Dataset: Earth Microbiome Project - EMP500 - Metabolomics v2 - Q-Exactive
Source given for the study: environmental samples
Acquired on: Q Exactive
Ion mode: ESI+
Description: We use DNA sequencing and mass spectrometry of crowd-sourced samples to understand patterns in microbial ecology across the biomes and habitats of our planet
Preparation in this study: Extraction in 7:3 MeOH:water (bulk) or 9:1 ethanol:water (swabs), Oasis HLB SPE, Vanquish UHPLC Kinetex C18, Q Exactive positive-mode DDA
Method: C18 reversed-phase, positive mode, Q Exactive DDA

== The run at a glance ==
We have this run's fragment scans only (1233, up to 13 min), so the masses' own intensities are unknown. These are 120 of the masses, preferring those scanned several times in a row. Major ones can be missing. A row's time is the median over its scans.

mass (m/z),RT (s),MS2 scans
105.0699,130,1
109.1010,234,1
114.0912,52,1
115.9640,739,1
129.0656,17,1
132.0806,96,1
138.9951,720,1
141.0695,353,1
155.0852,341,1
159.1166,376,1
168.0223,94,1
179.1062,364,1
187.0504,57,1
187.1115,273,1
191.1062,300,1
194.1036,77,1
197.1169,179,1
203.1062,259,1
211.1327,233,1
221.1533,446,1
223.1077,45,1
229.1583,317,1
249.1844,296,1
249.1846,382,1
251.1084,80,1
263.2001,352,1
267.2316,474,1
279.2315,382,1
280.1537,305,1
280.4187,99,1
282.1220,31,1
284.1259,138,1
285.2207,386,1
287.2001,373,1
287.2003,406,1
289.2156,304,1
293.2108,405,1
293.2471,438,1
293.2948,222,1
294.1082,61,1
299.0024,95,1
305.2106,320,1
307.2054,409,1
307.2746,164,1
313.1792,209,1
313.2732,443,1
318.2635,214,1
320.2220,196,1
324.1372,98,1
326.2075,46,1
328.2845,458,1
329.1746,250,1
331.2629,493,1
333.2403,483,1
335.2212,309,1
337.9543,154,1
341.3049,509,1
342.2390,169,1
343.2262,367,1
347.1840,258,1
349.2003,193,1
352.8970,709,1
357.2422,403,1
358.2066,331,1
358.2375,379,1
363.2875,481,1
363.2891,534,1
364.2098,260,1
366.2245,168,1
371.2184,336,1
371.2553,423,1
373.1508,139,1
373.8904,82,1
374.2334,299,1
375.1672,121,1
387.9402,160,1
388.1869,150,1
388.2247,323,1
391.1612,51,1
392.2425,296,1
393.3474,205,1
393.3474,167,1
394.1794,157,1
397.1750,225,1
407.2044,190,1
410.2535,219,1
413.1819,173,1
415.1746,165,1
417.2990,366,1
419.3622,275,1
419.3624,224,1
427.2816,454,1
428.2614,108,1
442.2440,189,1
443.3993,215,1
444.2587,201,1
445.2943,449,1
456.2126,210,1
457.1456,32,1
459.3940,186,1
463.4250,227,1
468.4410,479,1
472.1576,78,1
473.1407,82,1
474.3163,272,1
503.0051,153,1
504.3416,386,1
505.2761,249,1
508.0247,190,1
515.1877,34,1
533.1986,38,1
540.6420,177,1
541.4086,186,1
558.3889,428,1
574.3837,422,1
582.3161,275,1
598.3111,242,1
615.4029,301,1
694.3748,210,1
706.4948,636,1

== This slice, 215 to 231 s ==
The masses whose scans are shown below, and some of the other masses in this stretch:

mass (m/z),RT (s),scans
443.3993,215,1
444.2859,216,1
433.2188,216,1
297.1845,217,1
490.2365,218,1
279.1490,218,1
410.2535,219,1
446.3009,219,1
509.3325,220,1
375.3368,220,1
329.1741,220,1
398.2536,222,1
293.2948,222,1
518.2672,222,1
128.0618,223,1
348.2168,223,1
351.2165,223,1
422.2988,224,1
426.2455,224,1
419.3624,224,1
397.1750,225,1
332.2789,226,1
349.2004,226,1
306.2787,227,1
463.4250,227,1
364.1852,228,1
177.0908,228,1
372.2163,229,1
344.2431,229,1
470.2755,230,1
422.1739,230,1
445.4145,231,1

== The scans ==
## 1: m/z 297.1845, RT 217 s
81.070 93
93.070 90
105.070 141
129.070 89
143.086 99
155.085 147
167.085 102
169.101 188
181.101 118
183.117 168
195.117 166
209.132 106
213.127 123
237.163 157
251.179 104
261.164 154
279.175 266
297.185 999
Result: Level 4: C20H25O2+.
Peaks:
- 297.185 = C20H25O2+ precursor
- 279.175 = C20H23O+ loss of H2O
- 261.164 = C20H21+ loss of 2 H2O
- 251.179 = C19H23+ loss of CH2O2
- 237.163 = C18H21+ loss of C2H4O2
- 213.127 = C15H17O+ loss of C5H8O
- 209.132 = C16H17+ loss of C4H8O2
- 195.117 = C15H15+
- 183.117 = C14H15+
- 181.101 = C14H13+
- 169.101 = C13H13+
- 167.085 = C13H11+
- 155.085 = C12H11+
- 143.086 = C11H11+
- 129.070 = C10H9+
- 105.070 = C8H9+
- 93.070 = C7H9+
- 81.070 = C6H9+

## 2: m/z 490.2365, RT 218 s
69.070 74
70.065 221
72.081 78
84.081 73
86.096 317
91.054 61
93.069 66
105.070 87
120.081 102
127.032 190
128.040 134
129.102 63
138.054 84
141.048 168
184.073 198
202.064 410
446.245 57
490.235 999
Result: Candidate ion formulas, none certain: C25H36N3O5S+ 0.74. If right, neutral C25H35N3O5S, [M+H]+. Assuming C25H36N3O5S+: fragments: 141.048 C6H9N2S+, 138.054 C7H8NO2+, 129.102 C6H13N2O+, 127.032 C5H7N2S+, 120.081 C8H10N+, 105.070 C8H9+, 93.069 C7H9+, 91.054 C7H7+, 86.096 C5H12N+, 84.081 C5H10N+, 72.081 C4H10N+, 70.065 C4H8N+, 69.070 C5H9+.

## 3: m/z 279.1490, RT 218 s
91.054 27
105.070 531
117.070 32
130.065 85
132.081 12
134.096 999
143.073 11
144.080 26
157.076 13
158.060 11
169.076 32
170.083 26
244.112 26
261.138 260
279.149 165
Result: [M+H]+ of C18H18N2O, probably 1-(1H-indol-3-yl)-2-(2-phenylethylamino)ethanone, O=C(CNCCc1ccccc1)c1c[nH]c2ccccc12. Confidence 0.75. Likely class: Indoles and derivatives.
Peaks:
- 279.149 = C18H19N2O+ precursor
- 261.138 = C18H17N2+ loss of H2O
- 134.096 = C9H12N+ (piece *CNCCc1ccccc1)
- 130.065 = C9H8N+ indolylmethyl (quinolinium)
- 105.070 = C8H9+ (piece *CCc1ccccc1)
Possible structures for C18H18N2O [M+H]+ (probability):
- 75% 1-(1H-indol-3-yl)-2-(2-phenylethylamino)ethanone, O=C(CNCCc1ccccc1)c1c[nH]c2ccccc12
- 25% other

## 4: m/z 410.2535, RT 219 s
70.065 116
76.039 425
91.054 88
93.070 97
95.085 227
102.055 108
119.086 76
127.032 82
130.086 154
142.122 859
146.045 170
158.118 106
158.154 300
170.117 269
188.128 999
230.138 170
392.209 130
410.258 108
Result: Candidate ion formulas, none certain: C22H36NO6+ 0.78. Assuming C22H36NO6+: fragment formulas: 230.138 C11H20NO4+, 188.128 C9H18NO3+, 170.117 C9H16NO2+, 158.154 C9H20NO+, 158.118 C8H16NO2+, 119.086 C9H11+, 95.085 C7H11+, 93.070 C7H9+, 91.054 C7H7+.

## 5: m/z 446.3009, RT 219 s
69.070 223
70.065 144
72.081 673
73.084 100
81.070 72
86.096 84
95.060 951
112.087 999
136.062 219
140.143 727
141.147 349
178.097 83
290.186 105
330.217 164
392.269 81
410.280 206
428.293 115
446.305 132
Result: Best formula C25H39N3O4 as [M+H]+; not identified further.
Peaks:
- 446.305 = C25H40N3O4+ precursor
- 410.280 = C25H36N3O2+ loss of 2 H2O
- 392.269 = C25H34N3O+ loss of 3 H2O
- 330.217 = C19H28N3O2+
- 290.186 = C16H24N3O2+
- 178.097 = C9H12N3O+
- 140.143 = C9H18N+
- 112.087 = C5H10N3+
- 95.060 = C5H7N2+
- 86.096 = C5H12N+
- 81.070 = C6H9+
- 72.081 = C4H10N+
- 70.065 = C4H8N+
- 69.070 = C5H9+

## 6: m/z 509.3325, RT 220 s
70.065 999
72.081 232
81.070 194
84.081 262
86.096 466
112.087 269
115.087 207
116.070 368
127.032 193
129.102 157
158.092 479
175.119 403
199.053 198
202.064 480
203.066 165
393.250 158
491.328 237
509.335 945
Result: Tentative composition C26H45N4O6+. Confidence 0.70.
Peaks:
- 509.335 = C26H45N4O6+ precursor
- 393.250 = C20H33N4O4+
- 202.064 = C15H8N+
- 175.119 = C6H15N4O2+
- 158.092 = C6H12N3O2+
- 129.102 = C6H13N2O+
- 116.070 = C5H10NO2+
- 115.087 = C5H11N2O+
- 112.087 = C5H10N3+
- 86.096 = C5H12N+
- 84.081 = C5H10N+
- 81.070 = C6H9+
- 72.081 = C4H10N+
- 70.065 = C4H8N+

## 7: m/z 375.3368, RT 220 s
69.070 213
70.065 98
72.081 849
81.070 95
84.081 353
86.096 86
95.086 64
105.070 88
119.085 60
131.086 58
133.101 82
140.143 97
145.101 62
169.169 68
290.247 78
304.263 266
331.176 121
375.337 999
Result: Likely formula C24H42N2O ([M+H]+, ion C24H43N2O+). Confidence 0.87.
Peaks:
- 375.337 = C24H43N2O+ precursor
- 304.263 = C20H34NO+ loss of C4H9N
- 290.247 = C19H32NO+ loss of C5H11N
- 169.169 = C10H21N2+
- 145.101 = C11H13+
- 140.143 = C9H18N+
- 133.101 = C10H13+
- 119.085 = C9H11+
- 105.070 = C8H9+
- 95.086 = C7H11+
- 86.096 = C5H12N+
- 84.081 = C5H10N+
- 81.070 = C6H9+
- 72.081 = C4H10N+
- 70.065 = C4H8N+
- 69.070 = C5H9+

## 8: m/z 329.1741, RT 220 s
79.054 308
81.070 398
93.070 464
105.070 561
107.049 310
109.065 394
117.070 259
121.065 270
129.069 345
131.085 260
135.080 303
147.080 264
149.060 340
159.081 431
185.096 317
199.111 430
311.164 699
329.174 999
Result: The ion is C20H25O4+. Confidence 1.00.
Peaks:
- 329.174 = C20H25O4+ precursor
- 311.164 = C20H23O3+ loss of H2O
- 199.111 = C14H15O+
- 185.096 = C13H13O+
- 159.081 = C11H11O+
- 149.060 = C9H9O2+
- 147.080 = C10H11O+
- 135.080 = C9H11O+
- 129.069 = C10H9+
- 121.065 = C8H9O+
- 117.070 = C9H9+
- 109.065 = C7H9O+
- 107.049 = C7H7O+
- 105.070 = C8H9+
- 93.070 = C7H9+
- 81.070 = C6H9+
- 79.054 = C6H7+

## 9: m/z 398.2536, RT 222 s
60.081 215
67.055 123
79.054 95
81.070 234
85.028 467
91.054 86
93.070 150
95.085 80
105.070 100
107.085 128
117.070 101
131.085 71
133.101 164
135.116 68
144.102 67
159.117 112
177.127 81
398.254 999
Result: Lipid: CAR 14:3;O2 (C21H35NO6, [M+H]+).
Peaks:
- 398.254 = C21H36NO6+ precursor
- 177.127 = C12H17O+
- 159.117 = C12H15+
- 144.102 = C7H14NO2+
- 135.116 = C10H15+
- 133.101 = C10H13+
- 117.070 = C9H9+
- 107.085 = C8H11+
- 105.070 = C8H9+
- 95.085 = C7H11+
- 93.070 = C7H9+
- 91.054 = C7H7+
- 85.028 = C4H5O2+
- 81.070 = C6H9+
- 79.054 = C6H7+
- 67.055 = C5H7+
- 60.081 = C3H10N+

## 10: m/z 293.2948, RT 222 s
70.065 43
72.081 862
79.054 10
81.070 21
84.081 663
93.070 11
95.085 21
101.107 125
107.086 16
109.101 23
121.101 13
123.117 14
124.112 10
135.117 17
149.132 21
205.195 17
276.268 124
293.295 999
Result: Tentatively CC(C)=CCCC(C)=CCCC(C)=CCNCCCCN (C19H36N2, [M+H]+). Confidence 0.66.
Peaks:
- 293.295 = C19H37N2+ precursor
- 276.268 = C19H34N+ loss of NH3
- 101.107 = C5H13N2+
- 84.081 = C5H10N+
- 72.081 = C4H10N+
- 70.065 = C4H8N+
Possible structures for C19H36N2 [M+H]+ (probability):
- 66% CC(C)=CCCC(C)=CCCC(C)=CCNCCCCN
- 34% other

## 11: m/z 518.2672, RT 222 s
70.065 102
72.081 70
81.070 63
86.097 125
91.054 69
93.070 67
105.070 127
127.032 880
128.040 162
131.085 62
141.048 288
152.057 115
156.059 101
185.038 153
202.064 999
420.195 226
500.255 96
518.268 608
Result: Candidate ion formulas, none certain: C27H40N3O5S+ 0.30. Fragments with one fitting formula: 105.070 C8H9+, 93.070 C7H9+, 91.054 C7H7+, 86.097 C5H12N+, 81.070 C6H9+, 72.081 C4H10N+, 70.065 C4H8N+.

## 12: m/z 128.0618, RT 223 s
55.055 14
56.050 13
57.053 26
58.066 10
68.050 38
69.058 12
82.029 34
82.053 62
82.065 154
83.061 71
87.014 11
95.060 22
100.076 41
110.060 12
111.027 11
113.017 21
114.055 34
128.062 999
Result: No annotation.

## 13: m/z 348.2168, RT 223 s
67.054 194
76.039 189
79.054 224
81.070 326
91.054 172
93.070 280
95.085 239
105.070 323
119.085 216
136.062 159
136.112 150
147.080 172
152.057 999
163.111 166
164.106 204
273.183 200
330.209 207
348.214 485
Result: The ion is C20H30NO4+. Confidence 0.95.
Peaks:
- 348.214 = C20H30NO4+ precursor
- 164.106 = C10H14NO+
- 163.111 = C11H15O+
- 147.080 = C10H11O+
- 136.112 = C9H14N+
- 119.085 = C9H11+
- 105.070 = C8H9+
- 95.085 = C7H11+
- 93.070 = C7H9+
- 91.054 = C7H7+
- 81.070 = C6H9+
- 79.054 = C6H7+
- 76.039 = C2H6NO2+
- 67.054 = C5H7+

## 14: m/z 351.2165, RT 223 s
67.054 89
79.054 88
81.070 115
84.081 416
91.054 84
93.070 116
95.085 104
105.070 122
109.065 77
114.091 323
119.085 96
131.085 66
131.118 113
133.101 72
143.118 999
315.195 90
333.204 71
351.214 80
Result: Fragments with one fitting formula: 143.118 C7H15N2O+, 133.101 C10H13+, 131.118 C6H15N2O+, 119.085 C9H11+, 114.091 C6H12NO+, 109.065 C7H9O+, 105.070 C8H9+, 95.085 C7H11+, 93.070 C7H9+, 91.054 C7H7+, 84.081 C5H10N+, 81.070 C6H9+, 79.054 C6H7+, 67.054 C5H7+. Possible markers: 84.081 (lysine or pipecolate immonium).

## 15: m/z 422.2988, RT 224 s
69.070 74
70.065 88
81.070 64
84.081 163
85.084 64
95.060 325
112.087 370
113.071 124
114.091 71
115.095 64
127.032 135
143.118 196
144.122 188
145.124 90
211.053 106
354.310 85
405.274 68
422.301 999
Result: Fragments with one fitting formula: 143.118 C7H15N2O+, 114.091 C6H12NO+, 113.071 C5H9N2O+, 112.087 C5H10N3+, 95.060 C5H7N2+, 84.081 C5H10N+, 81.070 C6H9+, 70.065 C4H8N+, 69.070 C5H9+. Possible markers: 84.081 (lysine or pipecolate immonium), 70.065 (proline immonium).

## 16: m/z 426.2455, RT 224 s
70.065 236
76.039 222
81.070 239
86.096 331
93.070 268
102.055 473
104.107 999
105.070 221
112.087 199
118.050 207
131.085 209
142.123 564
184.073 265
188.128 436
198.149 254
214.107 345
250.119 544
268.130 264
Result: Candidate ion formulas, none certain: C18H32N7O5+ 0.51; C20H37NNaO7+ 0.26. If right, neutral C18H31N7O5, [M+H]+. Assuming C18H32N7O5+: fragments: 250.119 C12H16N3O3+, 214.107 C10H16NO4+, 198.149 C11H20NO2+, 188.128 C9H18NO3+, 142.123 C8H16NO+, 118.050 C4H8NO3+, 112.087 C5H10N3+, 105.070 C8H9+, 104.107 C5H14NO+, 102.055 C4H8NO2+, 93.070 C7H9+, 86.096 C5H12N+, 81.070 C6H9+, 76.039 C2H6NO2+, 70.065 C4H8N+.

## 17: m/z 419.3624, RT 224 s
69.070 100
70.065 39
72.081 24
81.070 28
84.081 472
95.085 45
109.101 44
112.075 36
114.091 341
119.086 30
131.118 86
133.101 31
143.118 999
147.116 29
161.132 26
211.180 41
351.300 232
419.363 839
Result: Likely formula C26H46N2O2 ([M+H]+, ion C26H47N2O2+). Confidence 0.77.
Peaks:
- 419.363 = C26H47N2O2+ precursor
- 351.300 = C21H39N2O2+ loss of C5H8
- 211.180 = C12H23N2O+
- 143.118 = C7H15N2O+
- 131.118 = C6H15N2O+
- 114.091 = C6H12NO+
- 109.101 = C8H13+
- 95.085 = C7H11+
- 84.081 = C5H10N+
- 69.070 = C5H9+

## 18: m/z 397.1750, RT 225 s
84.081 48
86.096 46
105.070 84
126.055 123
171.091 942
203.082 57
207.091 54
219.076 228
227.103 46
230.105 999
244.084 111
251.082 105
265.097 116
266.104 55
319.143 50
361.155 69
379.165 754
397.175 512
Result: Tentative composition C22H25N2O5+. Confidence 0.58.
Peaks:
- 397.175 = C22H25N2O5+ precursor
- 379.165 = C22H23N2O4+ loss of H2O
- 361.155 = C22H21N2O3+ loss of 2 H2O
- 319.143 = C20H19N2O2+ loss of C2H6O3
- 265.097 = C16H13N2O2+
- 251.082 = C15H11N2O2+
- 244.084 = C13H12N2O3+•
- 230.105 = C13H14N2O2+•
- 227.103 = C10H15N2O4+
- 219.076 = C11H11N2O3+
- 207.091 = C14H11N2+
- 203.082 = C11H11N2O2+
- 171.091 = C11H11N2+
- 126.055 = C6H8NO2+
- 105.070 = C8H9+
- 86.096 = C5H12N+
- 84.081 = C5H10N+

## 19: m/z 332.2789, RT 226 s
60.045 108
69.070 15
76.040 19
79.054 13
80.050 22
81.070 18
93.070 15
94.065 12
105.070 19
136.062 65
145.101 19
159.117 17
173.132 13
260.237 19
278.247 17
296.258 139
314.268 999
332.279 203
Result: Likely formula C18H37NO4 ([M+H]+, ion C18H38NO4+). Confidence 0.90.
Peaks:
- 332.279 = C18H38NO4+ precursor
- 314.268 = C18H36NO3+ loss of H2O
- 296.258 = C18H34NO2+ loss of 2 H2O
- 60.045 = C2H6NO+
Possible structures for C18H37NO4 [M+H]+ (probability):
- 42% CCCCCCCCCCCCC(O)C1NC(CO)C(O)C1O
- 3% batzellaside A, CCCCCCCCCCC(O)CC1CC(O)C(O)C(CO)N1
- 55% other

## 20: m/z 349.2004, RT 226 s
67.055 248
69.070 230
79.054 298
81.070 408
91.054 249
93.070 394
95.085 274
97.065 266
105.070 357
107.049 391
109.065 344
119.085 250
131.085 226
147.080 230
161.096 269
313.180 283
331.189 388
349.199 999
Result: Likely formula C20H28O5 ([M+H]+, ion C20H29O5+). Confidence 0.82.
Peaks:
- 349.199 = C20H29O5+ precursor
- 313.180 = C20H25O3+ loss of 2 H2O
- 161.096 = C11H13O+
- 147.080 = C10H11O+
- 119.085 = C9H11+
- 109.065 = C7H9O+
- 107.049 = C7H7O+
- 105.070 = C8H9+
- 97.065 = C6H9O+
- 95.085 = C7H11+
- 93.070 = C7H9+
- 91.054 = C7H7+
- 81.070 = C6H9+
- 79.054 = C6H7+
- 69.070 = C5H9+
- 67.055 = C5H7+

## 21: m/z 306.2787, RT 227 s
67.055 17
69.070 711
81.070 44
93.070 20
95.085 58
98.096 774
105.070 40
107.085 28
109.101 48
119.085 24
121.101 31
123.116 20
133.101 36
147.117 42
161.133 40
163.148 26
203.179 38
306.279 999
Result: The ion is C20H36NO+. Confidence 0.99.
Peaks:
- 306.279 = C20H36NO+ precursor
- 203.179 = C15H23+
- 161.133 = C12H17+
- 147.117 = C11H15+
- 133.101 = C10H13+
- 121.101 = C9H13+
- 109.101 = C8H13+
- 105.070 = C8H9+
- 98.096 = C6H12N+
- 95.085 = C7H11+
- 81.070 = C6H9+
- 69.070 = C5H9+

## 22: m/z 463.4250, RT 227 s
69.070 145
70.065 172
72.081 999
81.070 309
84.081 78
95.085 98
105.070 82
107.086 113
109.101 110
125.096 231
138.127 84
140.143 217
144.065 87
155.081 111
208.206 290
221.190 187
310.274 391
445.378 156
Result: The ion is C29H55N2O2+. Confidence 0.90.
Peaks:
- 310.274 = C19H36NO2+
- 221.190 = C15H25O+
- 208.206 = C14H26N+
- 155.081 = C7H11N2O2+
- 140.143 = C9H18N+
- 138.127 = C9H16N+
- 125.096 = C8H13O+
- 109.101 = C8H13+
- 107.086 = C8H11+
- 105.070 = C8H9+
- 95.085 = C7H11+
- 84.081 = C5H10N+
- 81.070 = C6H9+
- 72.081 = C4H10N+
- 70.065 = C4H8N+
- 69.070 = C5H9+

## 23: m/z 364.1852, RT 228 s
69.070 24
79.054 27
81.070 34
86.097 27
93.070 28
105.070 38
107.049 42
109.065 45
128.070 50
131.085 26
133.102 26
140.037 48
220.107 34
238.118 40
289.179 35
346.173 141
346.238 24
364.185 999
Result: Fragments with one fitting formula: 128.070 C6H10NO2+, 109.065 C7H9O+, 107.049 C7H7O+, 105.070 C8H9+, 93.070 C7H9+, 86.097 C5H12N+, 81.070 C6H9+, 79.054 C6H7+, 69.070 C5H9+. Possible markers: 86.097 (leucine or isoleucine immonium).

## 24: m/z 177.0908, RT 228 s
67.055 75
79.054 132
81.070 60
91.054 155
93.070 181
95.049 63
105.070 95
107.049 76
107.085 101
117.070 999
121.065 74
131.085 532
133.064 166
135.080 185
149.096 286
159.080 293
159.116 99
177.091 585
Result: The ion is C11H13O2+. Confidence 1.00.
Peaks:
- 177.091 = C11H13O2+ precursor
- 159.080 = C11H11O+ loss of H2O
- 149.096 = C10H13O+ loss of CO
- 135.080 = C9H11O+ loss of C2H2O
- 133.064 = C9H9O+ loss of C2H4O
- 121.065 = C8H9O+ loss of C3H4O
- 117.070 = C9H9+ loss of C2H4O2
- 107.085 = C8H11+ loss of C3H2O2
- 107.049 = C7H7O+ loss of C4H6O
- 105.070 = C8H9+ loss of C3H4O2
- 95.049 = C6H7O+ loss of C5H6O
- 93.070 = C7H9+ loss of C4H4O2
- 91.054 = C7H7+ loss of C4H6O2
- 81.070 = C6H9+ loss of C5H4O2
- 79.054 = C6H7+ loss of C5H6O2
- 67.055 = C5H7+

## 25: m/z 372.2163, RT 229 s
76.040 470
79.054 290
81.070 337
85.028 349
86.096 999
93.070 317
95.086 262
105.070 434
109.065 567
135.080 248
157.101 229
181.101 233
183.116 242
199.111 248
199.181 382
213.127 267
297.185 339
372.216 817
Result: Tentative composition C22H30NO4+. Confidence 0.59.
Peaks:
- 372.216 = C22H30NO4+ precursor
- 297.185 = C20H25O2+ loss of C2H5NO2
- 213.127 = C15H17O+
- 199.111 = C14H15O+
- 183.116 = C14H15+
- 181.101 = C14H13+
- 157.101 = C12H13+
- 135.080 = C9H11O+
- 109.065 = C7H9O+
- 105.070 = C8H9+
- 95.086 = C7H11+
- 93.070 = C7H9+
- 86.096 = C5H12N+
- 85.028 = C4H5O2+
- 81.070 = C6H9+
- 79.054 = C6H7+
- 76.040 = C2H6NO2+

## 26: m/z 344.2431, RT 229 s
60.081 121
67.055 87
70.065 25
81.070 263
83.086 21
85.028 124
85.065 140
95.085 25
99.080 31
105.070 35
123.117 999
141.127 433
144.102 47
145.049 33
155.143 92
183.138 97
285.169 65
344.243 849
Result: The ion is C18H34NO5+. Confidence 0.99.
Peaks:
- 344.243 = C18H34NO5+ precursor
- 285.169 = C15H25O5+ loss of C3H9N
- 183.138 = C11H19O2+
- 155.143 = C10H19O+
- 144.102 = C7H14NO2+
- 141.127 = C9H17O+
- 123.117 = C9H15+
- 85.065 = C5H9O+
- 85.028 = C4H5O2+
- 81.070 = C6H9+
- 67.055 = C5H7+
- 60.081 = C3H10N+

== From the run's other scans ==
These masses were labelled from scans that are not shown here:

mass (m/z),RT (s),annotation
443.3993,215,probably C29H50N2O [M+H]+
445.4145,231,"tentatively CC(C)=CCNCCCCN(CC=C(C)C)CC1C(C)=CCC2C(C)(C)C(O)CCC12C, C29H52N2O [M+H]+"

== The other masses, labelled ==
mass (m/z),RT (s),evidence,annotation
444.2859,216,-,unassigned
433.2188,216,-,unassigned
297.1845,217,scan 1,C20H25O2+
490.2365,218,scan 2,unassigned
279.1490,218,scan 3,"likely 1-(1H-indol-3-yl)-2-(2-phenylethylamino)ethanone, C18H18N2O [M+H]+"
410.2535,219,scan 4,unassigned
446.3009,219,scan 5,probably C25H39N3O4 [M+H]+
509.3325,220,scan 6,tentatively C26H45N4O6+
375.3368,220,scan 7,probably C24H42N2O [M+H]+
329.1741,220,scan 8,C20H25O4+
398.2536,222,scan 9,"CAR 14:3;O2, C21H35NO6 [M+H]+"
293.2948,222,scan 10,"tentatively CC(C)=CCCC(C)=CCCC(C)=CCNCCCCN, C19H36N2 [M+H]+"
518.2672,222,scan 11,unassigned
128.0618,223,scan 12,unassigned
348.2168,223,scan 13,C20H30NO4+
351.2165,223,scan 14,unassigned
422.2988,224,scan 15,unassigned
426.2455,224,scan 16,unassigned
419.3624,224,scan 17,probably C26H46N2O2 [M+H]+
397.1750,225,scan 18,tentatively C22H25N2O5+
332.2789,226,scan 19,probably C18H37NO4 [M+H]+
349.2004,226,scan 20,probably C20H28O5 [M+H]+
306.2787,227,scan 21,C20H36NO+
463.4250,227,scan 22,C29H55N2O2+
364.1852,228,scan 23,unassigned
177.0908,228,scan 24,C11H13O2+
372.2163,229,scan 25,tentatively C22H30NO4+
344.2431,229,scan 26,C18H34NO5+
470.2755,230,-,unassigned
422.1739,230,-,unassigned